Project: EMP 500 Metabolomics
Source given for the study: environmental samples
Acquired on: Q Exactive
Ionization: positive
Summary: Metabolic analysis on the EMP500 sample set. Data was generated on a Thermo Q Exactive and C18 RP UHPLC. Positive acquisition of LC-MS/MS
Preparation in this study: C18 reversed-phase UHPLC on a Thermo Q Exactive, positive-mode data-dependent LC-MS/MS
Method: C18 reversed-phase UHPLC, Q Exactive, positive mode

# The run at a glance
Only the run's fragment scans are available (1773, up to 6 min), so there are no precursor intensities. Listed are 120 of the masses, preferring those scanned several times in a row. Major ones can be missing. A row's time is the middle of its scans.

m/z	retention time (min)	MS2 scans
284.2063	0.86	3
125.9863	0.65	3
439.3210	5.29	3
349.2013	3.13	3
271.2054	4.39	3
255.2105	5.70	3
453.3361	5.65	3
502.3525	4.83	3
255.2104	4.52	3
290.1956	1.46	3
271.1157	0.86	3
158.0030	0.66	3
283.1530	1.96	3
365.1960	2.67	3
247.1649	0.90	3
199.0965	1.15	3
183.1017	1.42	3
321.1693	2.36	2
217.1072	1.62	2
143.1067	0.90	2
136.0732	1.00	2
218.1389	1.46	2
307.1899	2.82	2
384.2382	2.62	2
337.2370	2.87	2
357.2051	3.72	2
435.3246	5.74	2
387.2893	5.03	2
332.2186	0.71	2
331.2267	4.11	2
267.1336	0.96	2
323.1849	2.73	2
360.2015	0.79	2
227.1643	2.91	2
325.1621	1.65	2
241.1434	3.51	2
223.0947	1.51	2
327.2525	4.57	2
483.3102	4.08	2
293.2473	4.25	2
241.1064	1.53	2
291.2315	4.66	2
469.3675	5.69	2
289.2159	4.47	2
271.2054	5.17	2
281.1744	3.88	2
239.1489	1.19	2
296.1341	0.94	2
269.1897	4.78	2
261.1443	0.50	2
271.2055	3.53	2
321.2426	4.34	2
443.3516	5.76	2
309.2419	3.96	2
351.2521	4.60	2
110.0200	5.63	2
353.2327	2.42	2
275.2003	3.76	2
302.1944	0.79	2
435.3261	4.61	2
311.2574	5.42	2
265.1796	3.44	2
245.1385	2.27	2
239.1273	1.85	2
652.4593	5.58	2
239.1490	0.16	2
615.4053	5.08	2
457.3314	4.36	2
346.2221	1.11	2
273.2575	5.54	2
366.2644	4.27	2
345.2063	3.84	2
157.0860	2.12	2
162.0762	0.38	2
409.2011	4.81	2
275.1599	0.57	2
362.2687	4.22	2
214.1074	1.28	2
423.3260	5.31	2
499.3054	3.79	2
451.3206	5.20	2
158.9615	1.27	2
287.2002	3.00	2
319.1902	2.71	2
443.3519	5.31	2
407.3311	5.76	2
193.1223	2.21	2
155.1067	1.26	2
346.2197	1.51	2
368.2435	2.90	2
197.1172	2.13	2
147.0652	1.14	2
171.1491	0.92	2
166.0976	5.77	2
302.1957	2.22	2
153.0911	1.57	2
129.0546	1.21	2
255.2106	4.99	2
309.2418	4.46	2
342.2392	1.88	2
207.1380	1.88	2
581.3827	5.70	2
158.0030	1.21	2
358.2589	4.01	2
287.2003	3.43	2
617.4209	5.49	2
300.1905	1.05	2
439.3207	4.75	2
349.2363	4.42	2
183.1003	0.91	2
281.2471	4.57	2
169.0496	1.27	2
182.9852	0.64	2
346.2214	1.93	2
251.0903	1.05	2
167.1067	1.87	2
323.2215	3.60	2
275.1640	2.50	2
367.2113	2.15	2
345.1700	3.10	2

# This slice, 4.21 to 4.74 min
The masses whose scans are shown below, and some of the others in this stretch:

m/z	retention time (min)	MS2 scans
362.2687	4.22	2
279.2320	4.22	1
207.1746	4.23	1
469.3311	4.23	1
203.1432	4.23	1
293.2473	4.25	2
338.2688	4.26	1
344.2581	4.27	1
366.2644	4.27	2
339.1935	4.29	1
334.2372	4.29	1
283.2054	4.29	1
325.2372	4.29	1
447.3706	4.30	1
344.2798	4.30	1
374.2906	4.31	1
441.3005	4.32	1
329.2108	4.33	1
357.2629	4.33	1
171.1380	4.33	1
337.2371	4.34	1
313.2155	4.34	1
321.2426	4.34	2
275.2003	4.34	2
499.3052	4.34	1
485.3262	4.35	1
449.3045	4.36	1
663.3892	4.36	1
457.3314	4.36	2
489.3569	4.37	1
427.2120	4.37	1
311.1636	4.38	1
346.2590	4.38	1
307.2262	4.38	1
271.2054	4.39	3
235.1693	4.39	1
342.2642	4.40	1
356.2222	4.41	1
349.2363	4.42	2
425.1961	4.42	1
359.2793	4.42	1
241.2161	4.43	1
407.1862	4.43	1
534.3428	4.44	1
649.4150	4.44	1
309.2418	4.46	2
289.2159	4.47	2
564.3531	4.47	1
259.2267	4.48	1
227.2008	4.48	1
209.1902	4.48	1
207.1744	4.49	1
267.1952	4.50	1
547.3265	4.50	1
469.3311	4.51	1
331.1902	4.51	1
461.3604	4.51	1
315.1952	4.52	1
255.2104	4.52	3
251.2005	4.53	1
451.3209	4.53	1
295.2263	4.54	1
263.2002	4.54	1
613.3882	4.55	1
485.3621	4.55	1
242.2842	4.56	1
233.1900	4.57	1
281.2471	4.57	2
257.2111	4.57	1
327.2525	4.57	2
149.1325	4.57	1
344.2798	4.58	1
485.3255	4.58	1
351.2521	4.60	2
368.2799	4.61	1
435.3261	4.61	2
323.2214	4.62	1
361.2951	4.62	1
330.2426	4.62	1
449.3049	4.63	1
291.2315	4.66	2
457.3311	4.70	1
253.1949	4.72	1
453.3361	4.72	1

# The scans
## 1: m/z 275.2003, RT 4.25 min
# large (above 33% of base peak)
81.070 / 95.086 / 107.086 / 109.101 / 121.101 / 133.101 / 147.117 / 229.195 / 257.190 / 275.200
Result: Ion formula C18H27O2+; adduct and structure open.
Annotated peaks: 275.200: C18H27O2+ precursor; 257.190: C18H25O+; 229.195: C17H25+; 109.101: C8H13+; 107.086: C8H11+; 95.086: C7H11+; 81.070: C6H9+

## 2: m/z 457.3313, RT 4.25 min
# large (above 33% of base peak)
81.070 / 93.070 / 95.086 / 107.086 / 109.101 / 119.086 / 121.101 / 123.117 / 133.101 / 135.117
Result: Ion formula C29H45O4+; adduct and structure open.
Annotated peaks: 119.086: C9H11+; 109.101: C8H13+; 107.086: C8H11+; 95.086: C7H11+; 93.070: C7H9+; 81.070: C6H9+

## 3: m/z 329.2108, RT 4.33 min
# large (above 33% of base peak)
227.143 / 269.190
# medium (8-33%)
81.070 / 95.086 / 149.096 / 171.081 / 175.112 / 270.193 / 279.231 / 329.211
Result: Ion formula C21H29O3+; adduct and structure open.
Annotated peaks: 329.211: C21H29O3+ precursor; 269.190: C19H25O+; 227.143: C16H19O+; 175.112: C12H15O+; 171.081: C12H11O+; 95.086: C7H11+; 81.070: C6H9+

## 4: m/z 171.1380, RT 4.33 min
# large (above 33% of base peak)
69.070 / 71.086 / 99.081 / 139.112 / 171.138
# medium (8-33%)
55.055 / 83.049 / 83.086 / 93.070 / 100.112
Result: Ion formula C10H19O2+; adduct and structure open.
Annotated peaks: 171.138: C10H19O2+ precursor; 139.112: C9H15O+; 99.081: C6H11O+; 93.070: C7H9+; 83.086: C6H11+; 83.049: C5H7O+; 71.086: C5H11+; 69.070: C5H9+; 55.055: C4H7+

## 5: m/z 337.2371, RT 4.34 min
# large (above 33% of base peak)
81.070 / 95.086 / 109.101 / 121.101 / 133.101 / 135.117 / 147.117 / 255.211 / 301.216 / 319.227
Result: Ion formula C20H33O4+; adduct and structure open.
Annotated peaks: 319.227: C20H31O3+; 301.216: C20H29O2+; 255.211: C19H27+; 109.101: C8H13+; 95.086: C7H11+; 81.070: C6H9+

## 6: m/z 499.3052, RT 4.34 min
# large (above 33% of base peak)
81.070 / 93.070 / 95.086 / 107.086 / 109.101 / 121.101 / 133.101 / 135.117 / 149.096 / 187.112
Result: Ion formula C30H43O6+; adduct and structure open.
Annotated peaks: 187.112: C13H15O+; 109.101: C8H13+; 107.086: C8H11+; 95.086: C7H11+; 93.070: C7H9+; 81.070: C6H9+

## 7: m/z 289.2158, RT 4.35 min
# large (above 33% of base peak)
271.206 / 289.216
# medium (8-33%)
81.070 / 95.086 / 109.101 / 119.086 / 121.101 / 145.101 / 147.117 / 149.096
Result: Ion formula C19H29O2+; adduct and structure open.
Annotated peaks: 289.216: C19H29O2+ precursor; 271.206: C19H27O+; 119.086: C9H11+; 109.101: C8H13+; 95.086: C7H11+; 81.070: C6H9+

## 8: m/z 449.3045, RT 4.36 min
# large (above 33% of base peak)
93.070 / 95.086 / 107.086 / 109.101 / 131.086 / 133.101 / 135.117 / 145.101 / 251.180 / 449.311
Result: Level 3: related to the [M+H-H2O]+ ion of enoxolone, CC1(C(=O)O)CCC2(C)CCC3(C)C(=CC(=O)C4C5(C)CCC(O)C(C)(C)C5CCC43C)C2C1, with -H4 (-4.0313 Da). 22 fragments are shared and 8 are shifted. That gives C30H41O3+. Treat the relationship as a lead only.
Annotated peaks: 449.311: C30H41O3+ precursor; 109.101: C8H13+; 107.086: C8H11+; 95.086: C7H11+; 93.070: C7H9+

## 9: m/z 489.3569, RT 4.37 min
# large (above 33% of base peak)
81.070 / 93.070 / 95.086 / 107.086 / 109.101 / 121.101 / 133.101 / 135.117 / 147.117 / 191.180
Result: Ion formula C30H49O5+; adduct and structure open.
Annotated peaks: 191.180: C14H23+; 109.101: C8H13+; 107.086: C8H11+; 95.086: C7H11+; 93.070: C7H9+; 81.070: C6H9+

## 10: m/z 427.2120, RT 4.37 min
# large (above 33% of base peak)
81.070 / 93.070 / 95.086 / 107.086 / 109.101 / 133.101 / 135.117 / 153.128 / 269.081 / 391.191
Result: Best ion formula, uncertain: C25H31O6+.
Annotated peaks: 391.191: C25H27O4+; 269.081: C16H13O4+; 153.128: C10H17O+; 109.101: C8H13+; 107.086: C8H11+; 95.086: C7H11+; 93.070: C7H9+; 81.070: C6H9+

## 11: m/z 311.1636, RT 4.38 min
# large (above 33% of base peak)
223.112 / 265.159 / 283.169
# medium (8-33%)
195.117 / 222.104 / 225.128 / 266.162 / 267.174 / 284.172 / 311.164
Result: Ion formula C20H23O3+; adduct and structure open.
Annotated peaks: 311.164: C20H23O3+ precursor; 283.169: C19H23O2+; 267.174: C19H23O+; 265.159: C19H21O+; 225.128: C16H17O+; 223.112: C16H15O+; 222.104: C16H14O+•; 195.117: C15H15+

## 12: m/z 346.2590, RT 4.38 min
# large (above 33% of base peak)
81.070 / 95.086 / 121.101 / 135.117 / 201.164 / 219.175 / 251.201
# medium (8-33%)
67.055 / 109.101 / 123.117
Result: Likely formula C18H32O5 ([M+NH4]+, ion C18H36NO5+).
Annotated peaks: 251.201: C16H27O2+; 219.175: C15H23O+; 201.164: C15H21+; 109.101: C8H13+; 95.086: C7H11+; 81.070: C6H9+; 67.055: C5H7+

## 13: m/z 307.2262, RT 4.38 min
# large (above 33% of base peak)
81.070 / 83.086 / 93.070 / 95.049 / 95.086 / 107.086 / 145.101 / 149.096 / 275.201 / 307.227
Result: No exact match. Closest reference: FA 18:3;O2 ([M+H-H2O]+ 293.2111), shifted by +14.0157 (+CH2). (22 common, 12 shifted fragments) That gives C19H31O3+. Probably one more CH2 (methylated form or homolog); the site is not known. The scaffold is a hypothesis.
Annotated peaks: 307.227: C19H31O3+ precursor; 275.201: C18H27O2+; 107.086: C8H11+; 95.086: C7H11+; 95.049: C6H7O+; 93.070: C7H9+; 83.086: C6H11+; 81.070: C6H9+

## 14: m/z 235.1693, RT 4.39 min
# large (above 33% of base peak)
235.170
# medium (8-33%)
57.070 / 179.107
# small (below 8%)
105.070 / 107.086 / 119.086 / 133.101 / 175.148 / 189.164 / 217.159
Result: Ion formula C15H23O2+; adduct and structure open.
Annotated peaks: 235.170: C15H23O2+ precursor; 217.159: C15H21O+; 189.164: C14H21+; 179.107: C11H15O2+; 175.148: C13H19+; 119.086: C9H11+; 107.086: C8H11+; 105.070: C8H9+; 57.070: C4H9+

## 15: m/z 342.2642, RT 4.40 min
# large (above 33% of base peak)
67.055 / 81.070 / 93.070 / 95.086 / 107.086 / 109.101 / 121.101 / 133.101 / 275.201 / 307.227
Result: Ion formula C19H36NO4+; adduct and structure open.
Annotated peaks: 307.227: C19H31O3+; 275.201: C18H27O2+; 109.101: C8H13+; 107.086: C8H11+; 95.086: C7H11+; 93.070: C7H9+; 81.070: C6H9+; 67.055: C5H7+

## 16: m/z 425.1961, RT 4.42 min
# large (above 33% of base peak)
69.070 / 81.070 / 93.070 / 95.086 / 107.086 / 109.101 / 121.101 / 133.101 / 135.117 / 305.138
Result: Ion formula C25H29O6+; adduct and structure open.
Annotated peaks: 305.138: C17H21O5+; 109.101: C8H13+; 107.086: C8H11+; 95.086: C7H11+; 93.070: C7H9+; 81.070: C6H9+; 69.070: C5H9+

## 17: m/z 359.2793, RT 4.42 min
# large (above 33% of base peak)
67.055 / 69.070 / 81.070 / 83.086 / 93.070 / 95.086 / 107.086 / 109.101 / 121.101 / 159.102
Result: Likely formula C20H38O5 ([M+H]+, ion C20H39O5+).
Annotated peaks: 159.102: C8H15O3+; 109.101: C8H13+; 107.086: C8H11+; 95.086: C7H11+; 93.070: C7H9+; 83.086: C6H11+; 81.070: C6H9+; 69.070: C5H9+; 67.055: C5H7+

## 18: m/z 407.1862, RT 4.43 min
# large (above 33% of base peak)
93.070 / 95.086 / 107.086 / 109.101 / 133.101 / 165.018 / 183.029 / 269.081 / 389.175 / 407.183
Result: Best ion formula, uncertain: C25H27O5+. This scan alone may not settle the call.
Annotated peaks: 407.183: C25H27O5+ precursor; 389.175: C25H25O4+; 269.081: C16H13O4+; 183.029: C8H7O5+; 165.018: C8H5O4+; 109.101: C8H13+; 107.086: C8H11+; 95.086: C7H11+; 93.070: C7H9+

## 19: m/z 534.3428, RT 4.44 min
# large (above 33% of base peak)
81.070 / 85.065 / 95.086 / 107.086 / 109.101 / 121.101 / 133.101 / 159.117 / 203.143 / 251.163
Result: Likely formula C30H44O7 ([M+NH4]+, ion C30H48NO7+).
Annotated peaks: 251.163: C15H23O3+; 203.143: C14H19O+; 109.101: C8H13+; 107.086: C8H11+; 95.086: C7H11+; 85.065: C5H9O+; 81.070: C6H9+

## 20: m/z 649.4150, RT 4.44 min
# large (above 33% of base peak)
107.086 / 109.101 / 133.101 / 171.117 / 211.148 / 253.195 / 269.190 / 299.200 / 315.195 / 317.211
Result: Formula candidates: C33H61O12+, score 0.63. Top candidate: [M+H]+ of C33H60O12. Under C33H61O12+: assigned product ions: 317.211 C20H29O3+, 315.195 C20H27O3+, 299.200 C20H27O2+, 269.190 C19H25O+, 253.195 C19H25+, 211.148 C16H19+, 171.117 C13H15+, 109.101 C8H13+, 107.086 C8H11+. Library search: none.

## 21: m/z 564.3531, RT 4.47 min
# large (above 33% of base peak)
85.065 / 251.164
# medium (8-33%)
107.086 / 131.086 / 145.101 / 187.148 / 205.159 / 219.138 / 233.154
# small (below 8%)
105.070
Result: Best ion formula, uncertain: C31H50NO8+.
Annotated peaks: 251.164: C15H23O3+; 233.154: C15H21O2+; 219.138: C14H19O2+; 205.159: C14H21O+; 187.148: C14H19+; 107.086: C8H11+; 105.070: C8H9+; 85.065: C5H9O+

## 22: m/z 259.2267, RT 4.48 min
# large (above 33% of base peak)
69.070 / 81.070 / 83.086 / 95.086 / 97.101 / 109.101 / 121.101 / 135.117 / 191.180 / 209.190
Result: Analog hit: Methyl 12-hydroxyoctadecanoate | CCCCCCC(O)CCCCCCCCCCC(=O)OC | [M+H]+ | delta -56.0626 | -C4H8. (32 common, 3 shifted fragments) So [M+H]+ of C15H30O3. Probably C4H8 fewer (shorter chain); the site is not known. Treat the relationship as a lead only.
Annotated peaks: 209.190: C14H25O+; 191.180: C14H23+; 109.101: C8H13+; 97.101: C7H13+; 95.086: C7H11+; 83.086: C6H11+; 81.070: C6H9+; 69.070: C5H9+

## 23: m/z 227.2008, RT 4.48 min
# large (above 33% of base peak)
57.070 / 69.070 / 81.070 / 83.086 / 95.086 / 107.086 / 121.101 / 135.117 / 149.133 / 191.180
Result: Ion formula C14H27O2+; adduct and structure open.
Annotated peaks: 191.180: C14H23+; 149.133: C11H17+; 107.086: C8H11+; 95.086: C7H11+; 83.086: C6H11+; 81.070: C6H9+; 69.070: C5H9+; 57.070: C4H9+

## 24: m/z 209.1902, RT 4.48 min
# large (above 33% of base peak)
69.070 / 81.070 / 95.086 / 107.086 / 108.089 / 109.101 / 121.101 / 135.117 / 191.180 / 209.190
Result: Ion formula C14H25O+; adduct and structure open.
Annotated peaks: 209.190: C14H25O+ precursor; 191.180: C14H23+; 109.101: C8H13+; 107.086: C8H11+; 95.086: C7H11+; 81.070: C6H9+; 69.070: C5H9+

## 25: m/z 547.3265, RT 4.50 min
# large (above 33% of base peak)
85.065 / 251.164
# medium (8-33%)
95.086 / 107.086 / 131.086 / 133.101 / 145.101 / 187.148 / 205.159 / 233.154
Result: Best ion formula, uncertain: C31H47O8+. Another ion of the same compound would help confirm this.
Annotated peaks: 251.164: C15H23O3+; 233.154: C15H21O2+; 205.159: C14H21O+; 187.148: C14H19+; 107.086: C8H11+; 95.086: C7H11+; 85.065: C5H9O+

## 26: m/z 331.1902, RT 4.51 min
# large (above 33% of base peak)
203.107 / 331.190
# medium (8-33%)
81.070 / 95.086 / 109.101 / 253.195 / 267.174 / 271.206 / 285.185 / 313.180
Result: Ion formula C20H27O4+; adduct and structure open.
Annotated peaks: 331.190: C20H27O4+ precursor; 313.180: C20H25O3+; 285.185: C19H25O2+; 267.174: C19H23O+; 253.195: C19H25+; 203.107: C13H15O2+; 109.101: C8H13+; 95.086: C7H11+; 81.070: C6H9+

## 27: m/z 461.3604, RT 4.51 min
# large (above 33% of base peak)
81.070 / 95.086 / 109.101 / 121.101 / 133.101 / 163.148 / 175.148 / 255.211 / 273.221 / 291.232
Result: Ion formula C29H49O4+; adduct and structure open.
Annotated peaks: 291.232: C19H31O2+; 273.221: C19H29O+; 255.211: C19H27+; 175.148: C13H19+; 163.148: C12H19+; 109.101: C8H13+; 95.086: C7H11+; 81.070: C6H9+

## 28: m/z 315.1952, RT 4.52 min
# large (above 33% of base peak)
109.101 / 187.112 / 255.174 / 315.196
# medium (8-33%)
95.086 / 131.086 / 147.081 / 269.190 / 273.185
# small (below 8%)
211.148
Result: Ion formula C20H27O3+; adduct and structure open. Class: Prenol lipids.
Annotated peaks: 315.196: C20H27O3+ precursor; 273.185: C18H25O2+; 269.190: C19H25O+; 255.174: C18H23O+; 211.148: C16H19+; 187.112: C13H15O+; 147.081: C10H11O+; 109.101: C8H13+; 95.086: C7H11+

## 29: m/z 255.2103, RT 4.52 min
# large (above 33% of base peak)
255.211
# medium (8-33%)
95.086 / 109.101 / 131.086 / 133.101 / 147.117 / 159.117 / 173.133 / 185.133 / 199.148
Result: Ion formula C19H27+; adduct and structure open.
Annotated peaks: 255.211: C19H27+ precursor; 199.148: C15H19+; 185.133: C14H17+; 109.101: C8H13+; 95.086: C7H11+

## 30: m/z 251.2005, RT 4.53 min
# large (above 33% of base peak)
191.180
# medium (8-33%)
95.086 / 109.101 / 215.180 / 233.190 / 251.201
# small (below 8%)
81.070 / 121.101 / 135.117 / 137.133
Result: C16H26O2, seen as [M+H]+. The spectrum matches Sclareolide, CC1(C)CCCC2(C)C1CCC1(C)OC(=O)CC12 (MSI level 2).
Annotated peaks: 251.201: C16H27O2+ precursor; 233.190: C16H25O+; 215.180: C16H23+; 191.180: C14H23+; 137.133: C10H17+; 109.101: C8H13+; 95.086: C7H11+; 81.070: C6H9+

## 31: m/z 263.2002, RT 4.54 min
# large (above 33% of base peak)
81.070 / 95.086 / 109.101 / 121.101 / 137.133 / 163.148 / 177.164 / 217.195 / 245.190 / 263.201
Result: Ion formula C17H27O2+; adduct and structure open.
Annotated peaks: 263.201: C17H27O2+ precursor; 245.190: C17H25O+; 217.195: C16H25+; 177.164: C13H21+; 163.148: C12H19+; 137.133: C10H17+; 109.101: C8H13+; 95.086: C7H11+; 81.070: C6H9+

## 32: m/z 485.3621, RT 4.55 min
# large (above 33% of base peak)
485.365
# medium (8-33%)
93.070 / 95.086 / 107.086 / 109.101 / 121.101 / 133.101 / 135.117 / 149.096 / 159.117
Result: Ion formula C31H49O4+; adduct and structure open.
Annotated peaks: 485.365: C31H49O4+ precursor; 109.101: C8H13+; 107.086: C8H11+; 95.086: C7H11+; 93.070: C7H9+

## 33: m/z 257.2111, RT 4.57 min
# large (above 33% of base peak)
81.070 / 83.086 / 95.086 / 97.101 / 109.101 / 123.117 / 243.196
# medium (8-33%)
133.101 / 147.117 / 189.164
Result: Likely formula C15H28O3 ([M+H]+, ion C15H29O3+).
Annotated peaks: 243.196: C14H27O3+; 189.164: C14H21+; 109.101: C8H13+; 97.101: C7H13+; 95.086: C7H11+; 83.086: C6H11+; 81.070: C6H9+
Possible structures for C15H28O3 [M+H]+ (probability): methyl 12-oxotetradecanoate, CCC(=O)CCCCCCCCCCC(=O)OC, p=0.15; other, p=0.85

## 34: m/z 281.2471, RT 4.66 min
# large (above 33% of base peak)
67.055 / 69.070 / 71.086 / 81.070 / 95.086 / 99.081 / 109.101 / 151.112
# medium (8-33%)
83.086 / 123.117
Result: C18H32O2, [M+H]+: FA 18:2 or an isomer (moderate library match).
Annotated peaks: 151.112: C10H15O+; 109.101: C8H13+; 99.081: C6H11O+; 95.086: C7H11+; 83.086: C6H11+; 81.070: C6H9+; 71.086: C5H11+; 69.070: C5H9+; 67.055: C5H7+

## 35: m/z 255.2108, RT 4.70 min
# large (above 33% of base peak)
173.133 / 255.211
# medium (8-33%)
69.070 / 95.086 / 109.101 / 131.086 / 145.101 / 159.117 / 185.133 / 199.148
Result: Ion formula C19H27+; adduct and structure open.
Annotated peaks: 255.211: C19H27+ precursor; 199.148: C15H19+; 185.133: C14H17+; 109.101: C8H13+; 95.086: C7H11+; 69.070: C5H9+
Possible structures (probability): 18-Norabieta-8,11,13-trien-4-ol, CC(C)c1ccc2c(c1)CCC1C(C)(O)CCCC21C as [M+H-H2O]+, p=0.38; C=C1CCCC2(C)c3ccc(C(C)C)cc3CCC12 as [M+H]+, p=0.17; CC1=CCC2(C)c3ccc(C(C)C)cc3CCC2C1 as [M+H]+, p=0.04; other, p=0.41

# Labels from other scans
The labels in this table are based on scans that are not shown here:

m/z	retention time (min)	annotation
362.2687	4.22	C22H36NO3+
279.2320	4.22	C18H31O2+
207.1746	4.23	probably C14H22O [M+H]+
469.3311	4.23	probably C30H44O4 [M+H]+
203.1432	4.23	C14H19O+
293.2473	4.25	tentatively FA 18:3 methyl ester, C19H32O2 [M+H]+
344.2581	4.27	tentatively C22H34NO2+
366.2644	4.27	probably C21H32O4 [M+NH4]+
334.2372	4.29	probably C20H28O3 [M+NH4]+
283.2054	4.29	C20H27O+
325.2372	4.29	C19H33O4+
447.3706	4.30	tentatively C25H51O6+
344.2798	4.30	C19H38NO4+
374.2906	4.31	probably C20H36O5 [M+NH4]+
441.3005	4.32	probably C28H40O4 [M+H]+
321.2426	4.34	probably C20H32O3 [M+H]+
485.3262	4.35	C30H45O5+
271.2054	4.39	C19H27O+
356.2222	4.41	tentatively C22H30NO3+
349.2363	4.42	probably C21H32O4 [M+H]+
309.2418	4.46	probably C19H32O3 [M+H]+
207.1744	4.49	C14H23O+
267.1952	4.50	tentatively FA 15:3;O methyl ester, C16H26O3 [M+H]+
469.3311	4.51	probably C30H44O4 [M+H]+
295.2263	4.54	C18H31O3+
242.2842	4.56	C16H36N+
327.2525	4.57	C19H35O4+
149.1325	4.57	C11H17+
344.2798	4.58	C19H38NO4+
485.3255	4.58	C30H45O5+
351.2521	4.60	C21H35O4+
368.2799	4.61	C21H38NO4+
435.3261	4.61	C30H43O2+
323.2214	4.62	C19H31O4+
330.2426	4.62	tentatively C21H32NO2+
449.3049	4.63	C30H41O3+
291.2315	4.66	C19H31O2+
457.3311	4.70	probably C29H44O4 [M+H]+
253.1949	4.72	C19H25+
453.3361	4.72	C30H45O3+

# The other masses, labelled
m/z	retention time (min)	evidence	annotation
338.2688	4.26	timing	probably [M+NH4]+ of the molecule that gives 321.2426 (C20H32O3)
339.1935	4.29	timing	probably [M+Na]+ of the molecule that gives 334.2372 (C20H28O3)
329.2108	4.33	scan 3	C21H29O3+
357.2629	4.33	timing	probably [M+H]+ of the molecule that gives 374.2906 (C20H36O5)
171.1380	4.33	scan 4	C10H19O2+
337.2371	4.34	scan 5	C20H33O4+
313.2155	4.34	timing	probably [M+H-2H2O]+ of the molecule that gives 349.2363 (C21H32O4)
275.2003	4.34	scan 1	C18H27O2+
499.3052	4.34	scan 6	C30H43O6+
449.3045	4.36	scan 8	C30H41O3+
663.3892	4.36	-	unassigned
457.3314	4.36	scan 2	C29H45O4+
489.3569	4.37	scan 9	C30H49O5+
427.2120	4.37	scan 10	tentatively C25H31O6+
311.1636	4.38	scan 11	C20H23O3+
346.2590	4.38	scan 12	probably C18H32O5 [M+NH4]+
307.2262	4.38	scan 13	C19H31O3+
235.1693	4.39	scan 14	C15H23O2+
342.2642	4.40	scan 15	C19H36NO4+
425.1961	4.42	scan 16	C25H29O6+
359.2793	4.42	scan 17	probably C20H38O5 [M+H]+
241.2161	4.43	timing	probably [M+H-H2O]+ of the molecule that gives 259.2267 (C15H30O3)
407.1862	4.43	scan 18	tentatively C25H27O5+
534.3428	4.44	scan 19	probably C30H44O7 [M+NH4]+
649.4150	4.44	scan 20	unassigned
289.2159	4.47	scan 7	C19H29O2+
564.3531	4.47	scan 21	tentatively C31H50NO8+
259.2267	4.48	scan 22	probably C15H30O3 [M+H]+
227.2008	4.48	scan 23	C14H27O2+
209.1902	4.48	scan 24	C14H25O+
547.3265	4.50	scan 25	tentatively C31H47O8+
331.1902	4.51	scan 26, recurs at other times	C20H27O4+ (perhaps background, or a peak's tail)
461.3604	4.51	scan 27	C29H49O4+
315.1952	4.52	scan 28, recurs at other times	C20H27O3+ (perhaps background, or a peak's tail)
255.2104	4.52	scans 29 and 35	C19H27+
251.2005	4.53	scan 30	putatively Sclareolide, C16H26O2 [M+H]+
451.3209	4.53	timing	probably [M+H-H2O]+ of the molecule that gives 469.3311 (C30H44O4)
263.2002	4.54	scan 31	C17H27O2+
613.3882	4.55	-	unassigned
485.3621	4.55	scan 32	C31H49O4+
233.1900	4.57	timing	probably [M+H-H2O]+ of the molecule that gives 251.2005 (putatively Sclareolide)
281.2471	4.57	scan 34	tentatively FA 18:2 or an isomer, C18H32O2 [M+H]+
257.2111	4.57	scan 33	probably C15H28O3 [M+H]+
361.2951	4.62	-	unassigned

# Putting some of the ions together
- At 4.29 min, 2 masses probably come from one molecule, C20H28O3: 334.2372 [M+NH4]+ and 339.1935 [M+Na]+.
- At 4.31 min, 2 masses probably come from one molecule, C20H36O5: 374.2906 [M+NH4]+ and 357.2629 [M+H]+.
- At 4.34 min, 2 masses probably come from one molecule, C20H32O3: 321.2426 [M+H]+ and 338.2688 [M+NH4]+.
- At 4.42 min, 2 masses probably come from one molecule, C21H32O4: 349.2363 [M+H]+ and 313.2155 [M+H-2H2O]+.
- At 4.48 min, 2 masses probably come from one molecule, C15H30O3: 259.2267 [M+H]+ and 241.2161 [M+H-H2O]+.
- At 4.51 min, 2 masses probably come from one molecule, C30H44O4: 469.3311 [M+H]+ and 451.3209 [M+H-H2O]+.
- At 4.53 min, 2 masses probably come from one molecule, putatively Sclareolide (C16H26O2): 251.2005 [M+H]+ and 233.1900 [M+H-H2O]+.